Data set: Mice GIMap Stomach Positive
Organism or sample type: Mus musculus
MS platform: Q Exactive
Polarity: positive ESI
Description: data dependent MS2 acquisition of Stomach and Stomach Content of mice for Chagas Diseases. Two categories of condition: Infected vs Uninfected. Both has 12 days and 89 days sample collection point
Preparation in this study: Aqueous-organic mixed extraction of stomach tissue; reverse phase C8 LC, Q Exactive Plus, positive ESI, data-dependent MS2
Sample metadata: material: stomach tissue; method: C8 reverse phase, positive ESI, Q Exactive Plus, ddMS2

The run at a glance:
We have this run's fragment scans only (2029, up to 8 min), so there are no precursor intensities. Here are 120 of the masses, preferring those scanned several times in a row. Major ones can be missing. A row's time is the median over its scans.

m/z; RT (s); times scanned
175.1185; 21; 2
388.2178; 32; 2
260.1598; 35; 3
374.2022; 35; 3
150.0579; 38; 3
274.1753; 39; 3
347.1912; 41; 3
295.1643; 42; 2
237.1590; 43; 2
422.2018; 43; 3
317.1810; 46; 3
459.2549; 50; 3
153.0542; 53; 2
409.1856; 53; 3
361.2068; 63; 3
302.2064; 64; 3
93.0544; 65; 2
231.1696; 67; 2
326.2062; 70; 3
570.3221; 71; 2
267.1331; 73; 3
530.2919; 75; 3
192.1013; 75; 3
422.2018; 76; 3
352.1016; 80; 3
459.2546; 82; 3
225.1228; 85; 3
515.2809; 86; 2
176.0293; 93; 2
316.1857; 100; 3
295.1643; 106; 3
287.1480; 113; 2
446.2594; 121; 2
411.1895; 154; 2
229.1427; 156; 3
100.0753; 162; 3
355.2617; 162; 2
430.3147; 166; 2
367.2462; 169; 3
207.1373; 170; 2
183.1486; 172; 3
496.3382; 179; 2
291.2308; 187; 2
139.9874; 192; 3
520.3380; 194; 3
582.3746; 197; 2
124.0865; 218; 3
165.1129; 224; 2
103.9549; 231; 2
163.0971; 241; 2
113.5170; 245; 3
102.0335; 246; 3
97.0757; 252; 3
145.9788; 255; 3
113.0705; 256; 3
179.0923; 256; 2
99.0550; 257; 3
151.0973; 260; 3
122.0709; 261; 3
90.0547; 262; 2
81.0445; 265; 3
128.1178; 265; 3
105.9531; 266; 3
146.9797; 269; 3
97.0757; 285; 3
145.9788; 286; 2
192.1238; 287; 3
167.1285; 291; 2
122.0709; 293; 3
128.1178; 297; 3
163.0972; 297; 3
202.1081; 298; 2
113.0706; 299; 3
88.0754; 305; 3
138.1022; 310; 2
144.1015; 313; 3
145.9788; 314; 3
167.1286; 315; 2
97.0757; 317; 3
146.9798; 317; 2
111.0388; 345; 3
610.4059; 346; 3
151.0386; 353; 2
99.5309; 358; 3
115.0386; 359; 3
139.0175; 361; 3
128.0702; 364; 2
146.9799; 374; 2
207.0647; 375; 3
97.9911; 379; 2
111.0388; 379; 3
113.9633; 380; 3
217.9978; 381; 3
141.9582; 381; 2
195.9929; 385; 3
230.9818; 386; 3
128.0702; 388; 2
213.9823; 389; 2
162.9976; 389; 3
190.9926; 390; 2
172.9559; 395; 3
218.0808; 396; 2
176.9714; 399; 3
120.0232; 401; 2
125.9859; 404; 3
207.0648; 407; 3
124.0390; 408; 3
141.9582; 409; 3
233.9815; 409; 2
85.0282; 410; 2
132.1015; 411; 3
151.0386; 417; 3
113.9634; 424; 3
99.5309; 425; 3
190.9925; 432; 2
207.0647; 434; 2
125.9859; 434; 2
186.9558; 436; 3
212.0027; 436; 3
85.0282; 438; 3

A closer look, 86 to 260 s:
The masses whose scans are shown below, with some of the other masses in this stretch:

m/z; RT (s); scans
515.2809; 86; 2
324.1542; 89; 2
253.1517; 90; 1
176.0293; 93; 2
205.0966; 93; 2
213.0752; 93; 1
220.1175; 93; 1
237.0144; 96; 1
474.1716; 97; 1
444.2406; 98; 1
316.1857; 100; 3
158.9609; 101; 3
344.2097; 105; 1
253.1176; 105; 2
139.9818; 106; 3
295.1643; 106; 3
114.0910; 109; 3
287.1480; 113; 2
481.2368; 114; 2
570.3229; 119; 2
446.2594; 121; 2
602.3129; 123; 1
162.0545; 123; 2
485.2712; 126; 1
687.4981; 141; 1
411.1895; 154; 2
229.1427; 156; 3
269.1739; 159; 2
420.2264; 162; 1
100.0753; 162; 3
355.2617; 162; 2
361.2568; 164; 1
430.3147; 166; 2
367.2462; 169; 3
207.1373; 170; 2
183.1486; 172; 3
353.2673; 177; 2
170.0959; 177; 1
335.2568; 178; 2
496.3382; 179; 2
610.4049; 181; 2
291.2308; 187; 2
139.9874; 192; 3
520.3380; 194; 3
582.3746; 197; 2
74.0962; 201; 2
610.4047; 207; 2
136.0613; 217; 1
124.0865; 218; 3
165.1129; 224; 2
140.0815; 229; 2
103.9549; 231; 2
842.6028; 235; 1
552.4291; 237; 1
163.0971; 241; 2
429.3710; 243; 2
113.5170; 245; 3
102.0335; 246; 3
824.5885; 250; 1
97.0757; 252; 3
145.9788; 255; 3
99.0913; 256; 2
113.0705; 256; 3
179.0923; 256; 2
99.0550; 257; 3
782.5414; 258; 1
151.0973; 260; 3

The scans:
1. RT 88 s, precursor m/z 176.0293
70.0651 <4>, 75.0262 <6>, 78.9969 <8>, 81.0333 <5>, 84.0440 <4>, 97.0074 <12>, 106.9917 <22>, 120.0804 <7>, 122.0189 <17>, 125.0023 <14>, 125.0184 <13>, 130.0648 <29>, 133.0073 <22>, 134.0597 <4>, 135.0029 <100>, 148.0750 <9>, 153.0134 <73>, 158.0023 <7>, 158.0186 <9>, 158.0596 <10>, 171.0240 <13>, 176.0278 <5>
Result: No confident formula. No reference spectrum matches.

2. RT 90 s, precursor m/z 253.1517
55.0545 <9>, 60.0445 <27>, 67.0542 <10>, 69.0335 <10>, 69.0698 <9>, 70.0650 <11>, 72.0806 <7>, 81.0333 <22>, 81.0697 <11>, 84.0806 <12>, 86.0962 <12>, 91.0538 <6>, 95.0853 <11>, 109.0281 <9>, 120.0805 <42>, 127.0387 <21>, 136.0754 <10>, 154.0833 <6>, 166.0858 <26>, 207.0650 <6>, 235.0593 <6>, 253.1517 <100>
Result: Likely formula C11H22N2O3 ([M+Na]+, ion C11H22N2NaO3+). This scan alone may not settle the call. (p = 0.77).
Annotated peaks: 55.0545 = C4H7+; 60.0445 = C2H6NO+; 67.0542 = C5H7+; 69.0335 = C4H5O+; 69.0698 = C5H9+; 70.0650 = C4H8N+; 72.0806 = C4H10N+; 81.0333 = C5H5O+; 81.0697 = C6H9+; 84.0806 = C5H10N+; 86.0962 = C5H12N+; 91.0538 = C7H7+; 95.0853 = C7H11+; 109.0281 = C6H5O2+; 120.0805 = C8H10N+; 127.0387 = C6H7O3+; 136.0754 = C8H10NO+; 154.0833 = C6H13NNaO2+ (loss of C5H9NO); 166.0858 = C9H12NO2+; 253.1517 = precursor

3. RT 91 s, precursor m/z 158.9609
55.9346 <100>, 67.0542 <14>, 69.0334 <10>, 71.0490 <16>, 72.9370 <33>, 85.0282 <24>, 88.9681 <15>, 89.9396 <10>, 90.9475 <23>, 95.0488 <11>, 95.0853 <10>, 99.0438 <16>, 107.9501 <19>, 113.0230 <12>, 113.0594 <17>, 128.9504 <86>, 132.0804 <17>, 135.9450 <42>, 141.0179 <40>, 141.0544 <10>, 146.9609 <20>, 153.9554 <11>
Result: Reads as inorganic or metal-containing ion. (p = 0.80)

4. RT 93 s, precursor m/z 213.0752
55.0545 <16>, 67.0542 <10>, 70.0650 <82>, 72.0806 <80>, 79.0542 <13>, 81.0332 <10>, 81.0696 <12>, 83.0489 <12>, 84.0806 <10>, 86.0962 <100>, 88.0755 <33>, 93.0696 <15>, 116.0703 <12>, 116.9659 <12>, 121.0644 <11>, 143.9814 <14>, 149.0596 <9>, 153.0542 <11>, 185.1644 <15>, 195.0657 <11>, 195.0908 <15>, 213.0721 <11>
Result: Losses from the precursor: H2O to 195.0657, C2H4O2 to 153.0542. By mass alone: 153.0542 C8H9O3+, 121.0644 C8H9O+, 93.0696 C7H9+, 83.0489 C5H7O+, 81.0696 C6H9+, 81.0332 C5H5O+, 79.0542 C6H7+, 70.0650 C4H8N+, 67.0542 C5H7+, 55.0545 C4H7+. Possible markers: 70.0650 (proline immonium). No confident formula. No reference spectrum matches.

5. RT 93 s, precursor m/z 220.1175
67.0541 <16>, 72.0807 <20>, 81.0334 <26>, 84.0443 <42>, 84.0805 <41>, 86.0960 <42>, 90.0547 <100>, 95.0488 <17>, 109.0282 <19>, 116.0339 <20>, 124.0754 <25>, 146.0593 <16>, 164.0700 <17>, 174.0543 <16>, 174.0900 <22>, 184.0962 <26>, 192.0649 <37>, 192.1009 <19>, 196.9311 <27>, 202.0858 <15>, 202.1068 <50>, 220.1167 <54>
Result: [M+H]+ of C9H17NO5; best candidate, uncertain: pantothenic acid, CC(C)(CO)C(O)C(=O)NCCC(=O)O. (p = 0.64).
Structure candidates for C9H17NO5 [M+H]+, most likely first: pantothenic acid, CC(C)(CO)C(O)C(=O)NCCC(=O)O: 0.64; 3-[(3,5-dihydroxy-3-methylpentanoyl)amino]propanoic acid, CC(O)(CCO)CC(=O)NCCC(=O)O: 0.04; other: 0.32
Annotated peaks: 67.0541 = C5H7+; 72.0807 = C4H10N+; 81.0334 = C5H5O+; 84.0443 = C4H6NO+; 84.0805 = C5H10N+; 86.0960 = C5H12N+; 90.0547 = C3H8NO2+; 95.0488 = C6H7O+; 109.0282 = C6H5O2+; 116.0339 = C4H6NO3+; 124.0754 = C7H10NO+; 184.0962 = C9H14NO3+ (loss of 2 H2O); 202.1068 = C9H16NO4+ (loss of H2O); 220.1167 = precursor

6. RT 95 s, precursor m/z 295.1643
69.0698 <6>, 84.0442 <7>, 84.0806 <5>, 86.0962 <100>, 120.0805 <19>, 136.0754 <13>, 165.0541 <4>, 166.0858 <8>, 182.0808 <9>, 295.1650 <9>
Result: [M+H]+ of C15H22N2O4; a weak lead is H-Leu-Tyr-OH, CC(C)CC(N)C(=O)NC(Cc1ccc(O)cc1)C(=O)O or something close to it. (p = 0.55).
Annotated peaks: 69.0698 = C5H9+; 84.0442 = C4H6NO+; 84.0806 = C5H10N+; 86.0962 = C5H12N+; 120.0805 = C8H10N+; 136.0754 = C8H10NO+; 166.0858 = C9H12NO2+; 182.0808 = C9H12NO3+; 295.1650 = precursor

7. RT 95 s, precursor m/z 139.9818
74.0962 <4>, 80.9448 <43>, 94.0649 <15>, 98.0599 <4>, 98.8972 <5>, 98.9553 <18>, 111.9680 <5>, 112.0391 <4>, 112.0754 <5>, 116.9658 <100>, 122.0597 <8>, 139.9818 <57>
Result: Reads as inorganic or metal-containing ion. (p = 0.80)

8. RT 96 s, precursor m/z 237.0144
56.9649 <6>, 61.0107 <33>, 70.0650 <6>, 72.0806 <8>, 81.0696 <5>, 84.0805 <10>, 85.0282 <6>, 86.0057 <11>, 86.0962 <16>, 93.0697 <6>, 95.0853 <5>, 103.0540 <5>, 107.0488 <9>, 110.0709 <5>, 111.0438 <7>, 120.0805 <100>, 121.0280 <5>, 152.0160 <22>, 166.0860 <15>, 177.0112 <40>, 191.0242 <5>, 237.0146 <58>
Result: Composition C10H9N2OS2+; not identified further.

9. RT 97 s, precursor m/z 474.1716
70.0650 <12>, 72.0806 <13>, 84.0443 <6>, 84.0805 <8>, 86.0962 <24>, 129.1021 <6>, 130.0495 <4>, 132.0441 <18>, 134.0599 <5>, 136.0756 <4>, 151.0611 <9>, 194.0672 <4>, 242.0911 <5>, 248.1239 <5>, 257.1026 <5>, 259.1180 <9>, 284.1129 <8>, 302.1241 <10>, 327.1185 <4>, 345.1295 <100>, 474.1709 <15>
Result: Likely formula C20H23N7O7 ([M+H]+, ion C20H24N7O7+). (p = 0.70).
Structure candidates for C20H23N7O7 [M+H]+, most likely first: Folinic acid, Nc1nc(=O)c2c([nH]1)NCC(CNc1ccc(C(=O)NC(CCC(=O)O)C(=O)O)cc1)N2C=O: 0.31; CN1C(=O)c2nc(N)nc(=O)n2CC1CNc1ccc(C(=O)NC(CCC(=O)O)C(=O)O)cc1: 0.17; Nc1nc(O)c2c(n1)NC(CNc1ccc(C(=O)NC(CCC(=O)O)C(=O)O)cc1)CN2C=O: 0.07; 10-Formyltetrahydrofolate, Nc1nc2c(c(=O)[nH]1)NC(CN(C=O)c1ccc(C(=O)NC(CCC(=O)O)C(=O)O)cc1)CN2: 0.04; CN(c1ccc(C(=O)NC(CCC(=O)O)C(=O)O)cc1)C1CNc2nc(N)[nH]c(=O)c2N1C=O: 0.04; other: 0.37
Annotated peaks: 70.0650 = C4H8N+; 72.0806 = C4H10N+; 84.0443 = C4H6NO+; 84.0805 = C5H10N+; 86.0962 = C5H12N+; 129.1021 = C6H13N2O+; 130.0495 = C5H8NO3+; 132.0441 = C8H6NO+; 134.0599 = C8H8NO+; 136.0756 = C8H10NO+; 151.0611 = C6H7N4O+; 242.0911 = C13H12N3O2+; 257.1026 = C13H13N4O2+; 259.1180 = C13H15N4O2+; 302.1241 = C14H16N5O3+; 345.1295 = C15H17N6O4+; 474.1709 = precursor

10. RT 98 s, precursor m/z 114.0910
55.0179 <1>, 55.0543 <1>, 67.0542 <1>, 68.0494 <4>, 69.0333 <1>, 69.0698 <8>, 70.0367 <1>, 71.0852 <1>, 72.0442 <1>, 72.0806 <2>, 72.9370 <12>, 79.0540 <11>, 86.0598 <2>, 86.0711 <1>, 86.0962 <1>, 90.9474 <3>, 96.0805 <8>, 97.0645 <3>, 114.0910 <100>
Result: [M+H]+ of C6H11NO; best candidate, uncertain: Caprolactam, OC1=NCCCCC1. (p = 0.53).
Structure candidates, most likely first: Caprolactam, OC1=NCCCCC1 as [M+H]+: 0.53; Aminocaproic acid, NCCCCCC(=O)O as [M+H-H2O]+: 0.04; other: 0.43
Annotated peaks: 55.0179 = C3H3O+ (loss of C3H9N); 55.0543 = C4H7+ (loss of C2H5NO); 67.0542 = C5H7+ (loss of CH5NO); 68.0494 = C4H6N+ (loss of C2H6O); 69.0333 = C4H5O+ (loss of C2H7N); 69.0698 = C5H9+ (loss of CH3NO); 71.0852 = C5H11+ (loss of HNCO); 72.0442 = C3H6NO+ (loss of C3H6); 72.0806 = C4H10N+ (loss of C2H2O); 79.0540 = C6H7+ (loss of H2O + NH3); 86.0598 = C4H8NO+ (loss of C2H4); 86.0962 = C5H12N+ (loss of CO); 96.0805 = C6H10N+ (loss of H2O); 97.0645 = C6H9O+ (loss of NH3); 114.0910 = precursor

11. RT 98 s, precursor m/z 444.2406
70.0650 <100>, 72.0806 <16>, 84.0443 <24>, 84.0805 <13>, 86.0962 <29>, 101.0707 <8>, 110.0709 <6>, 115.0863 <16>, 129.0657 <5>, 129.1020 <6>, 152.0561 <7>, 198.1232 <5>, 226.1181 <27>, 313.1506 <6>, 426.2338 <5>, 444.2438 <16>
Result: By mass alone: 129.1020 C6H13N2O+, 115.0863 C5H11N2O+, 110.0709 C5H8N3+, 101.0707 C4H9N2O+, 86.0962 C5H12N+, 84.0805 C5H10N+, 84.0443 C4H6NO+, 72.0806 C4H10N+, 70.0650 C4H8N+. Possible markers: 86.0962 (leucine or isoleucine immonium), 84.0443 (glutamate or glutamine fragment), 70.0650 (proline immonium). No confident formula. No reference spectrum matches.

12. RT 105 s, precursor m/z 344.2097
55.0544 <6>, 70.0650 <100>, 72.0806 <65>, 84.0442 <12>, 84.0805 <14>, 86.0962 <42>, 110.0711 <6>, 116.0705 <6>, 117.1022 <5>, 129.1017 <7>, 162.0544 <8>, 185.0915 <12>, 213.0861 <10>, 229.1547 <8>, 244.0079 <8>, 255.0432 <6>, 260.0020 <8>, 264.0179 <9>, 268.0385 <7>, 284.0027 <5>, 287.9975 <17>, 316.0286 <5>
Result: By mass alone: 129.1017 C6H13N2O+, 116.0705 C5H10NO2+, 110.0711 C5H8N3+, 86.0962 C5H12N+, 84.0805 C5H10N+, 84.0442 C4H6NO+, 72.0806 C4H10N+, 70.0650 C4H8N+, 55.0544 C4H7+. Possible markers: 86.0962 (leucine or isoleucine immonium), 70.0650 (proline immonium). No confident formula. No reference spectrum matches.

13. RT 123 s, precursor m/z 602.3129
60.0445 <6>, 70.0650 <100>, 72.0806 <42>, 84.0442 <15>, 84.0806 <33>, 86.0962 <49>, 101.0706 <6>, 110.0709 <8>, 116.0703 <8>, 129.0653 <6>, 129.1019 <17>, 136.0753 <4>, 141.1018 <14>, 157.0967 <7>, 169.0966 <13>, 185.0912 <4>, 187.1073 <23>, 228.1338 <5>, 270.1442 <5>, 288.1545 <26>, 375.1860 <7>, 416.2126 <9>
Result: Likely formula C25H43N7O10 ([M+H]+, ion C25H44N7O10+). (p = 0.89).
Annotated peaks: 60.0445 = C2H6NO+; 70.0650 = C4H8N+; 72.0806 = C4H10N+; 84.0442 = C4H6NO+; 84.0806 = C5H10N+; 86.0962 = C5H12N+; 101.0706 = C4H9N2O+; 110.0709 = C5H8N3+; 116.0703 = C5H10NO2+; 129.0653 = C5H9N2O2+; 129.1019 = C6H13N2O+; 136.0753 = C8H10NO+; 141.1018 = C7H13N2O+; 157.0967 = C7H13N2O2+; 169.0966 = C8H13N2O2+; 185.0912 = C8H13N2O3+; 187.1073 = C8H15N2O3+; 228.1338 = C10H18N3O3+; 270.1442 = C12H20N3O4+; 288.1545 = C12H22N3O5+; 375.1860 = C15H27N4O7+; 416.2126 = C17H30N5O7+

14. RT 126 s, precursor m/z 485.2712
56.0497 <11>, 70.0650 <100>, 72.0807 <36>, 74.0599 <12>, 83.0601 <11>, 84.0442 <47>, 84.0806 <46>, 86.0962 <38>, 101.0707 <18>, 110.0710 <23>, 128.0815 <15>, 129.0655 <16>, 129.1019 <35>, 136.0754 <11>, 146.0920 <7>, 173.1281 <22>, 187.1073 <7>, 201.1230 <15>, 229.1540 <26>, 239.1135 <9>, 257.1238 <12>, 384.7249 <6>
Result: Likely formula C21H36N6O7 ([M+H]+, ion C21H37N6O7+). (p = 0.83).
Annotated peaks: 56.0497 = C3H6N+; 70.0650 = C4H8N+; 72.0807 = C4H10N+; 74.0599 = C3H8NO+; 83.0601 = C4H7N2+; 84.0442 = C4H6NO+; 84.0806 = C5H10N+; 86.0962 = C5H12N+; 101.0707 = C4H9N2O+; 110.0710 = C5H8N3+; 128.0815 = C5H10N3O+; 129.0655 = C5H9N2O2+; 129.1019 = C6H13N2O+; 136.0754 = C8H10NO+; 146.0920 = C5H12N3O2+; 173.1281 = C8H17N2O2+; 187.1073 = C8H15N2O3+; 201.1230 = C9H17N2O3+; 229.1540 = C11H21N2O3+; 239.1135 = C10H15N4O3+; 257.1238 = C10H17N4O4+

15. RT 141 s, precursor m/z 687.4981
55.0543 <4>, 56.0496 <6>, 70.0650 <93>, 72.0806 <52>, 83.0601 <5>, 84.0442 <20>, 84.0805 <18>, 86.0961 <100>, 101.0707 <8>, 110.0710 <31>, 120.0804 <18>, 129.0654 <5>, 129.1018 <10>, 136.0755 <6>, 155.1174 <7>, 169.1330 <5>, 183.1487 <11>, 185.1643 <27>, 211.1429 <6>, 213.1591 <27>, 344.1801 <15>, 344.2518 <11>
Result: Best ion formula, uncertain: C34H67N6O8+. This ion alone may not settle the call. (p = 0.55).
Annotated peaks: 55.0543 = C4H7+; 56.0496 = C3H6N+; 70.0650 = C4H8N+; 72.0806 = C4H10N+; 83.0601 = C4H7N2+; 84.0442 = C4H6NO+; 84.0805 = C5H10N+; 86.0961 = C5H12N+; 101.0707 = C4H9N2O+; 110.0710 = C5H8N3+; 120.0804 = C8H10N+; 129.0654 = C5H9N2O2+; 129.1018 = C6H13N2O+; 136.0755 = C8H10NO+; 155.1174 = C8H15N2O+; 169.1330 = C9H17N2O+; 183.1487 = C10H19N2O+; 185.1643 = C10H21N2O+; 211.1429 = C11H19N2O2+; 213.1591 = C11H21N2O2+; 344.1801 = C15H26N3O6+

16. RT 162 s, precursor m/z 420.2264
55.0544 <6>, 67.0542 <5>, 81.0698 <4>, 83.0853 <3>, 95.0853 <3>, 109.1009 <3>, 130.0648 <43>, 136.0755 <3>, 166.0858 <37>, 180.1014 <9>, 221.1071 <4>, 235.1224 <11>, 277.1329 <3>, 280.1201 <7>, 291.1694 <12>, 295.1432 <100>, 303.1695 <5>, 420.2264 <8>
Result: Best ion formula, uncertain: C25H30N3O3+. (p = 0.61).
Annotated peaks: 55.0544 = C4H7+; 67.0542 = C5H7+; 81.0698 = C6H9+; 130.0648 = C9H8N+; 166.0858 = C9H12NO2+; 180.1014 = C10H14NO2+; 221.1071 = C15H13N2+; 235.1224 = C16H15N2+; 291.1694 = C16H23N2O3+; 295.1432 = C18H19N2O2+; 303.1695 = C17H23N2O3+; 420.2264 = precursor

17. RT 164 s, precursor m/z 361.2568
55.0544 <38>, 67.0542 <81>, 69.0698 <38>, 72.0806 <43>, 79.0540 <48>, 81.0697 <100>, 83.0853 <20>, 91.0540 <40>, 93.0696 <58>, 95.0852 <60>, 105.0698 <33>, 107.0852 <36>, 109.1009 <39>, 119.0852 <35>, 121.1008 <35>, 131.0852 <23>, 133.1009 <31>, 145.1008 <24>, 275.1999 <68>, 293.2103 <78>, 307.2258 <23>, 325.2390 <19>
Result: Losses from the precursor: 3 H2O to 307.2258. By mass alone: 145.1008 C11H13+, 133.1009 C10H13+, 131.0852 C10H11+, 121.1008 C9H13+, 119.0852 C9H11+, 109.1009 C8H13+, 107.0852 C8H11+, 105.0698 C8H9+, 95.0852 C7H11+, 93.0696 C7H9+, 91.0540 C7H7+, 83.0853 C6H11+, 81.0697 C6H9+, 79.0540 C6H7+, 72.0806 C4H10N+, 69.0698 C5H9+, 67.0542 C5H7+, 55.0544 C4H7+. Possible markers: 91.0540 (benzyl or tropylium). No confident formula. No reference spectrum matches.

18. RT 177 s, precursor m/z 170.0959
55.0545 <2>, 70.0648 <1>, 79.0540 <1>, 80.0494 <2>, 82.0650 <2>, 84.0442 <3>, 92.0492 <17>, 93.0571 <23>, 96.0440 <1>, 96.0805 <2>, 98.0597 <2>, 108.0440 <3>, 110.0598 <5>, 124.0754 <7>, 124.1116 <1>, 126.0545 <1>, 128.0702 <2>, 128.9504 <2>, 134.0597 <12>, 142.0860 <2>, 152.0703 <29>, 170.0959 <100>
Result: Composition C12H12N+; not identified further.

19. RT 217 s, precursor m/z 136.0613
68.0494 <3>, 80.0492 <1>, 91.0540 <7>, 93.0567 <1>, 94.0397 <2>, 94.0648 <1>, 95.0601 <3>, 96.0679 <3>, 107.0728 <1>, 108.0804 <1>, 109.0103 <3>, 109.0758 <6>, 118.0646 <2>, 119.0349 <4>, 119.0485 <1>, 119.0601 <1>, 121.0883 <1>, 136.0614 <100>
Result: Composition C5H6N5+; not identified further.

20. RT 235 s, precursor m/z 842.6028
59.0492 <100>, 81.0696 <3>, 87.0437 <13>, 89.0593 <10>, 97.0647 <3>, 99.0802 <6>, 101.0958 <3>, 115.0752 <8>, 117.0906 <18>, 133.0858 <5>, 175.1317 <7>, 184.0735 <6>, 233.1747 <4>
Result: By mass alone: 133.0858 C6H13O3+, 117.0906 C6H13O2+, 115.0752 C6H11O2+, 99.0802 C6H11O+, 89.0593 C4H9O2+, 87.0437 C4H7O2+, 59.0492 C3H7O+. No confident formula. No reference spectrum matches.

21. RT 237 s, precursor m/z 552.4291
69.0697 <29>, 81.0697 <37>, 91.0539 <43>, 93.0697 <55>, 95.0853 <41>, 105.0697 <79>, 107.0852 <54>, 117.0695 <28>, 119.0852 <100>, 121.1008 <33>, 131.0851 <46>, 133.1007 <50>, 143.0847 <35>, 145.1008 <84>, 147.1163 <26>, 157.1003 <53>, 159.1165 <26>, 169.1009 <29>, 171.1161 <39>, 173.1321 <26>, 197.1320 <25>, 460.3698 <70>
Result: By mass alone: 173.1321 C13H17+, 171.1161 C13H15+, 169.1009 C13H13+, 159.1165 C12H15+, 157.1003 C12H13+, 147.1163 C11H15+, 145.1008 C11H13+, 143.0847 C11H11+, 133.1007 C10H13+, 131.0851 C10H11+, 121.1008 C9H13+, 119.0852 C9H11+, 117.0695 C9H9+, 107.0852 C8H11+, 105.0697 C8H9+, 95.0853 C7H11+, 93.0697 C7H9+, 91.0539 C7H7+, 81.0697 C6H9+, 69.0697 C5H9+. Possible markers: 91.0539 (benzyl or tropylium). Tentative formulas, best first: C38H54N3+ 0.16. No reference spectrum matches.

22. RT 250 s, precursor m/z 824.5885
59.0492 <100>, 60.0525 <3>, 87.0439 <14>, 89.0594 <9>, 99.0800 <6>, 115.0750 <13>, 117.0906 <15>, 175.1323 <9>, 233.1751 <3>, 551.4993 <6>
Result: By mass alone: 117.0906 C6H13O2+, 115.0750 C6H11O2+, 99.0800 C6H11O+, 89.0594 C4H9O2+, 87.0439 C4H7O2+, 59.0492 C3H7O+. No confident formula. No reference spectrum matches.

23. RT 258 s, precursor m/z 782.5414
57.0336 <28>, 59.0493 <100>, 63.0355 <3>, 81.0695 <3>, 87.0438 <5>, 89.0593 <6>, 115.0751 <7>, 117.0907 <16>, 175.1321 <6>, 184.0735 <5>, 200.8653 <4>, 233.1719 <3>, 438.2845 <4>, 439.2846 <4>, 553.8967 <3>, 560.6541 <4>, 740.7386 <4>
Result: By mass alone: 117.0907 C6H13O2+, 115.0751 C6H11O2+, 89.0593 C4H9O2+, 59.0493 C3H7O+, 57.0336 C3H5O+. No confident formula. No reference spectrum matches.

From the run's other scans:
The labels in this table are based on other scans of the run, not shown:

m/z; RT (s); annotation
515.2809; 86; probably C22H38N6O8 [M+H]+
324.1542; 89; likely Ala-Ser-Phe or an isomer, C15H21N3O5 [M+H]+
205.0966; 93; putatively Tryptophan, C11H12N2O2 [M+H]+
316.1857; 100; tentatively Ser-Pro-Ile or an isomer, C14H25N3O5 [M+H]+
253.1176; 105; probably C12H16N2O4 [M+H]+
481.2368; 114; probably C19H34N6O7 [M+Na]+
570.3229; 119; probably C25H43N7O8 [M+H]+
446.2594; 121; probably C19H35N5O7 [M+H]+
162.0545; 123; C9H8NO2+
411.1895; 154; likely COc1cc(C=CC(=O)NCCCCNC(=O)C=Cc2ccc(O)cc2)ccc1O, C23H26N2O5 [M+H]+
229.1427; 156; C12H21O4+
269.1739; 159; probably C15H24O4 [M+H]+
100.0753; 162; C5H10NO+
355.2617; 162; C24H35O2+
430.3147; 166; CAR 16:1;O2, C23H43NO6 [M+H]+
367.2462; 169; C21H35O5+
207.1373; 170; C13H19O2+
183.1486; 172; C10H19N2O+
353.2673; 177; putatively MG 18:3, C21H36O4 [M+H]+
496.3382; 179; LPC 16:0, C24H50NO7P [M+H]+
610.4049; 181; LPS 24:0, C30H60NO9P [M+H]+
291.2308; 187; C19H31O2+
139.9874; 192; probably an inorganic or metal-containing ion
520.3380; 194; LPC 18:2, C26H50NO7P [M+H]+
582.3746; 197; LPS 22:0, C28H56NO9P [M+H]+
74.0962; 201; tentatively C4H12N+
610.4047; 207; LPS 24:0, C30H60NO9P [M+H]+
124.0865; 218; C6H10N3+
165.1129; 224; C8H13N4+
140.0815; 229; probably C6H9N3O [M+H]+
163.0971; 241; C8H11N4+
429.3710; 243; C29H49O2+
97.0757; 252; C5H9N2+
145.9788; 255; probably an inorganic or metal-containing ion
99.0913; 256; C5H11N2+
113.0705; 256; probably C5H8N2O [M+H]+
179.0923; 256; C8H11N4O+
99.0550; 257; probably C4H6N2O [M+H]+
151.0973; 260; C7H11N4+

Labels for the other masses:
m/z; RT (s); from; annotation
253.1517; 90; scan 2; probably C11H22N2O3 [M+Na]+
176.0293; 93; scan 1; not assigned
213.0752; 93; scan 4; not assigned
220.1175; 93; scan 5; tentatively pantothenic acid, C9H17NO5 [M+H]+
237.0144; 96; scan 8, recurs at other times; probably C10H9N2OS2+ (perhaps background, or a peak's tail)
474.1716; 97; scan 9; probably C20H23N7O7 [M+H]+
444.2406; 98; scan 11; not assigned
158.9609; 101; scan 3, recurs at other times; probably an inorganic or metal-containing ion (perhaps background, or a peak's tail)
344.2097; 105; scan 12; not assigned
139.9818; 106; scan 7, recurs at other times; probably an inorganic or metal-containing ion (perhaps background, or a peak's tail)
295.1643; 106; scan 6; tentatively H-Leu-Tyr-OH or an isomer, C15H22N2O4 [M+H]+
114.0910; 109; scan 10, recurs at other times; tentatively Caprolactam, C6H11NO [M+H]+, usually a lab contaminant (perhaps background, or a peak's tail)
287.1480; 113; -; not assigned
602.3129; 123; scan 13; probably C25H43N7O10 [M+H]+
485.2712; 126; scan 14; probably C21H36N6O7 [M+H]+
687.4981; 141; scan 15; tentatively C34H67N6O8+
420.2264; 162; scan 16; tentatively C25H30N3O3+
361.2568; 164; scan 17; not assigned
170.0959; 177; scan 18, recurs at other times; probably C12H12N+ (perhaps background, or a peak's tail)
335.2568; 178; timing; probably [M+H-H2O]+ of the molecule that gives 353.2673 (putatively MG 18:3)
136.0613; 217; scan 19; probably C5H6N5+
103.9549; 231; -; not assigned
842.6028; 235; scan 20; not assigned
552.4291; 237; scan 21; not assigned
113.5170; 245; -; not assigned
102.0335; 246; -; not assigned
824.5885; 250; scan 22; not assigned
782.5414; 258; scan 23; not assigned

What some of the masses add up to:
- At 177 s, 2 masses probably come from one molecule, putatively MG 18:3 (C21H36O4): 353.2673 [M+H]+ and 335.2568 [M+H-H2O]+.